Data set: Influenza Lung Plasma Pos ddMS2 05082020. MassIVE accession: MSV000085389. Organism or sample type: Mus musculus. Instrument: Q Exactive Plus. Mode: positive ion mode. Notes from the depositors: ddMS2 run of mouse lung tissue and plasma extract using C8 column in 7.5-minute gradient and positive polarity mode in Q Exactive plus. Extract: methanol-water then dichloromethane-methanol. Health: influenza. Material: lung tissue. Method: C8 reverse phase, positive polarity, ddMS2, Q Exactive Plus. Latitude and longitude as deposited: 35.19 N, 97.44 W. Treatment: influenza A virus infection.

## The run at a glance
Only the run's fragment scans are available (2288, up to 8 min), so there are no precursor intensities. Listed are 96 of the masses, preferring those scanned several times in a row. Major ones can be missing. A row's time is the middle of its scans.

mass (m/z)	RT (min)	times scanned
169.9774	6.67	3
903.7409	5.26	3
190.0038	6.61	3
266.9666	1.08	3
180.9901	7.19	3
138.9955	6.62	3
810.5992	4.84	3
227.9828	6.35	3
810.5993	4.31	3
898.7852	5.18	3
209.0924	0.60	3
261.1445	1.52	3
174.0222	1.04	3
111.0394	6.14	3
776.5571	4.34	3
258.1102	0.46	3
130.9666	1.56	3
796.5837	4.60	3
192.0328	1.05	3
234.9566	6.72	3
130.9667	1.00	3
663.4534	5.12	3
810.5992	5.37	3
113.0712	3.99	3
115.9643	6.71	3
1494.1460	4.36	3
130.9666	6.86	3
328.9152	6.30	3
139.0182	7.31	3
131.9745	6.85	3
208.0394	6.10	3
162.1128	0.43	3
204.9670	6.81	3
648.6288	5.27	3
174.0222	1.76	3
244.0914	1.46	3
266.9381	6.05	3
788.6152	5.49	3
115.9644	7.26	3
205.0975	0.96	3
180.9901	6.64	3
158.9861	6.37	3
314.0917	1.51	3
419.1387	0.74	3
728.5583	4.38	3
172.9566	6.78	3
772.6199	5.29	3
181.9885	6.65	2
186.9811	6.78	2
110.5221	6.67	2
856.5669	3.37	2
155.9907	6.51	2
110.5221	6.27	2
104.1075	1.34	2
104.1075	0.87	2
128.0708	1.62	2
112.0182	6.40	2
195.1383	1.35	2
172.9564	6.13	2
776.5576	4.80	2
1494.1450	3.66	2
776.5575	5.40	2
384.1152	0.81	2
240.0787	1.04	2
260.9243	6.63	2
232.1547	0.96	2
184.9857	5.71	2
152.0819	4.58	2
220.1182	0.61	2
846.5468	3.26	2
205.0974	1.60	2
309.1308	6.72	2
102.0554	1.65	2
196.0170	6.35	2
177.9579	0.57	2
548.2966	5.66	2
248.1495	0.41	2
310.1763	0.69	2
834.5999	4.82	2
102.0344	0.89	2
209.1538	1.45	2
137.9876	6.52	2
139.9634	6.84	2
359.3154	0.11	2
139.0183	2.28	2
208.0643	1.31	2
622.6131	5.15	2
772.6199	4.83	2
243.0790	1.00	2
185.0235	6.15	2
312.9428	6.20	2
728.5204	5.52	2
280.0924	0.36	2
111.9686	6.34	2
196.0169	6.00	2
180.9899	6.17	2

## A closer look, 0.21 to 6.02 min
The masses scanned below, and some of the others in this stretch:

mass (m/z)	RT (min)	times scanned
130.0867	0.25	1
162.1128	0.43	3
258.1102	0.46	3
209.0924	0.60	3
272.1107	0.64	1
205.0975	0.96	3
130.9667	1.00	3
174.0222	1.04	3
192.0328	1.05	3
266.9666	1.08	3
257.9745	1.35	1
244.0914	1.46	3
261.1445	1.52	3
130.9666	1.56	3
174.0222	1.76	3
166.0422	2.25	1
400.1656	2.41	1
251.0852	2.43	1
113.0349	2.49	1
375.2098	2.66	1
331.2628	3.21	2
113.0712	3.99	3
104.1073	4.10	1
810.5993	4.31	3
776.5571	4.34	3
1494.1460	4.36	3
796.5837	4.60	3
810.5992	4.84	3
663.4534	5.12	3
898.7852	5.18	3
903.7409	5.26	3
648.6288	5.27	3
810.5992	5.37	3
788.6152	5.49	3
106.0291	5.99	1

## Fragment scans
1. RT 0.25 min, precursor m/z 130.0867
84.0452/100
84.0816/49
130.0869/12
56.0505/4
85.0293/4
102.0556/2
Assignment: The ion is C6H12NO2+. May be an in-source fragment. Confidence 1.00.
Peak assignments: 56.0505 = C3H6N+; 84.0452 = C4H6NO+; 84.0816 = C5H10N+; 130.0869 = precursor

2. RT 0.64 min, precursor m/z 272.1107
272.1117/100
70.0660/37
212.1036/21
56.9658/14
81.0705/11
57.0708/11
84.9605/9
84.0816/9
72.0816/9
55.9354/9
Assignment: Fragments with one fitting formula: 84.0816 C5H10N+, 81.0705 C6H9+, 72.0816 C4H10N+, 70.0660 C4H8N+, 57.0708 C4H9+. Often a marker: 84.0816 (lysine or pipecolate immonium), 70.0660 (proline immonium); isomers are possible.

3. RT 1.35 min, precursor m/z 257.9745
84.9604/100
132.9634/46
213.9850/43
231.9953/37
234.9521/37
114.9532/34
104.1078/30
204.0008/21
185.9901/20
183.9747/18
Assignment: Likely inorganic or metal-containing ion. Confidence 0.80.

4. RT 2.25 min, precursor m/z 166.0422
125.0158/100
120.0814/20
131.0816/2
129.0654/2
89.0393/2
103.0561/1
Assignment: Ranked ion formulas (unconfirmed): C9H9ClN+, score 0.53. Top candidate: [M+H]+ of C9H8ClN.

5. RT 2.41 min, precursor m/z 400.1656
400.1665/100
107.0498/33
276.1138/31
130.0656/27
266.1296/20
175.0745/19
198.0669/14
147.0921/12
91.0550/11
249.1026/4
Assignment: Likely formula C24H21N3O3 ([M+H]+, ion C24H22N3O3+). Confidence 0.99.
Peak assignments: 91.0550 = C7H7+; 107.0498 = C7H7O+; 130.0656 = C9H8N+; 147.0921 = C9H11N2+; 175.0745 = C9H9N3O+•; 198.0669 = C11H8N3O+; 266.1296 = C16H16N3O+; 276.1138 = C17H14N3O+; 400.1665 = precursor
Ranked candidates for C24H21N3O3 [M+H]+: O=C(Cc1ccc(O)cc1)NC1=C(c2ccccc2)NC(c2ccc(O)cc2)=CN1 (20%); other (80%)

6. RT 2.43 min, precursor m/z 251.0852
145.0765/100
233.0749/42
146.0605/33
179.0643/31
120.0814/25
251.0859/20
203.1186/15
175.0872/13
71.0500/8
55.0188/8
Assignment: Formula C12H14N2O2S ([M+H]+), rings plus double bonds: 7. No structure assigned.
Peak assignments: 55.0188 = C3H3O+; 71.0500 = C4H7O+; 120.0814 = C8H10N+; 145.0765 = C9H9N2+; 146.0605 = C9H8NO+; 175.0872 = C10H11N2O+; 179.0643 = C9H11N2S+; 203.1186 = C12H15N2O+; 233.0749 = C12H13N2OS+; 251.0859 = precursor

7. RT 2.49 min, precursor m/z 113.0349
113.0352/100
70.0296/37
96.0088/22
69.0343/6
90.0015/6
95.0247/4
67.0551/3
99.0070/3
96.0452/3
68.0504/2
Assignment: Likely Uracil, O=c1cc[nH]c(=O)[nH]1 (C4H4N2O2, [M+H]+). Confidence 0.78. Class: Diazines.
Peak assignments: 70.0296 = C3H4NO+; 95.0247 = C4H3N2O+; 96.0088 = C4H2NO2+; 113.0352 = precursor
Ranked candidates for C4H4N2O2 [M+H]+: Uracil, O=c1cc[nH]c(=O)[nH]1 (78%); other (22%)

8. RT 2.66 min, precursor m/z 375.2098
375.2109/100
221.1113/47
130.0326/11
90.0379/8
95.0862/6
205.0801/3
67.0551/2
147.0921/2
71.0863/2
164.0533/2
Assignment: Formula C21H30N2O2S ([M+H]+), rings plus double bonds: 8. No structure assigned.
Peak assignments: 67.0551 = C5H7+; 90.0379 = C3H8NS+; 95.0862 = C7H11+; 130.0326 = C5H8NOS+; 147.0921 = C9H11N2+; 205.0801 = C11H13N2S+; 221.1113 = C12H17N2S+; 375.2109 = precursor

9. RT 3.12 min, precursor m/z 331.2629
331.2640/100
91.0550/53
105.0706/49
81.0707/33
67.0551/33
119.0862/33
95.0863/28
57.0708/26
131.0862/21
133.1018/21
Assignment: The ion is C22H35O2+. Confidence 1.00.
Peak assignments: 57.0708 = C4H9+; 67.0551 = C5H7+; 81.0707 = C6H9+; 91.0550 = C7H7+; 95.0863 = C7H11+; 105.0706 = C8H9+; 119.0862 = C9H11+; 131.0862 = C10H11+; 133.1018 = C10H13+; 331.2640 = precursor

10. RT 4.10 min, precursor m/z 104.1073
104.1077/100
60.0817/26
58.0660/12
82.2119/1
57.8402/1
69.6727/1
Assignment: Best structure, with high confidence: Choline, C[N+](C)(C)CCO (C5H14NO, [M]+). Confidence 0.92.
Peak assignments: 58.0660 = C3H8N+ dimethyliminium; 60.0817 = C3H10N+ protonated trimethylamine; 104.1077 = precursor
Ranked candidates for C5H14NO [M]+: Choline, C[N+](C)(C)CCO (92%); other (8%)

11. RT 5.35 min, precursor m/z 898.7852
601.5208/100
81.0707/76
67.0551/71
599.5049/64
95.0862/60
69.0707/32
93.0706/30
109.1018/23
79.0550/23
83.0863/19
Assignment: The ion is C55H105NNaO6+. Another ion of the same compound would help confirm this. Confidence 0.96.
Peak assignments: 67.0551 = C5H7+; 69.0707 = C5H9+; 79.0550 = C6H7+; 81.0707 = C6H9+; 83.0863 = C6H11+; 93.0706 = C7H9+; 95.0862 = C7H11+; 109.1018 = C8H13+; 599.5049 = C37H68NaO4+

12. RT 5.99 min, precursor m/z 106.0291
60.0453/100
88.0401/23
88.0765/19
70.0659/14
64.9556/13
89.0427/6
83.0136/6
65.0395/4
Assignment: No confident match or formula.

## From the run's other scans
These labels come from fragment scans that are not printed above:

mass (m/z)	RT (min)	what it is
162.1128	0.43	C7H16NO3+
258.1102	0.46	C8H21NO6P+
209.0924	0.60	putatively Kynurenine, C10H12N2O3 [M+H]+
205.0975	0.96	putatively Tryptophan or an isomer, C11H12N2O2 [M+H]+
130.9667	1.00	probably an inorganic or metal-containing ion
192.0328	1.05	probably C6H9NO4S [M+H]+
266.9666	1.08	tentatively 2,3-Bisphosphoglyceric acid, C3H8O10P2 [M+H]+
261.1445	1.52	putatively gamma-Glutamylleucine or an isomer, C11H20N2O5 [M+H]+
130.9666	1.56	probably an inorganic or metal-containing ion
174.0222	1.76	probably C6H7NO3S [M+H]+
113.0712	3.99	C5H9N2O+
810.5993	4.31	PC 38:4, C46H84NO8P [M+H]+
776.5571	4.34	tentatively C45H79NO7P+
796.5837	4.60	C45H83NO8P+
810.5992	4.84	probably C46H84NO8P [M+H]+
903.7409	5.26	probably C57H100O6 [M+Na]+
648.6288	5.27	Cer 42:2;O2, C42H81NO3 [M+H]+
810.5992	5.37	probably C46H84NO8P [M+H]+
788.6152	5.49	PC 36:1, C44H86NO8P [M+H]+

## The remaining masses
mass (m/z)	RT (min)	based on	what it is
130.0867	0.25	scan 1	C6H12NO2+
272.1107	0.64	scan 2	unassigned
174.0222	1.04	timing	probably [M+H-H2O]+ of the molecule that gives 192.0328 (C6H9NO4S)
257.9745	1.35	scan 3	probably an inorganic or metal-containing ion
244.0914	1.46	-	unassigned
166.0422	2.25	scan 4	unassigned
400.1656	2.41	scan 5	probably C24H21N3O3 [M+H]+
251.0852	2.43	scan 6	probably C12H14N2O2S [M+H]+
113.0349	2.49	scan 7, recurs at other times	likely Uracil, C4H4N2O2 [M+H]+ (perhaps background, or a peak's tail)
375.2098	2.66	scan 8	probably C21H30N2O2S [M+H]+
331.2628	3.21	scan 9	C22H35O2+
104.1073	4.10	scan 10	Choline, C5H14NO [M]+
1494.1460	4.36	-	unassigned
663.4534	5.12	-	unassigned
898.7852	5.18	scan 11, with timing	probably C55H105NNaO6+, though it may just be [M+NH4]+ of the molecule that gives 903.7409 (C57H100O6)
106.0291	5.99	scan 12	unassigned

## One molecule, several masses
- At 1.05 min, 2 masses probably come from one molecule, C6H9NO4S: 192.0328 [M+H]+ and 174.0222 [M+H-H2O]+.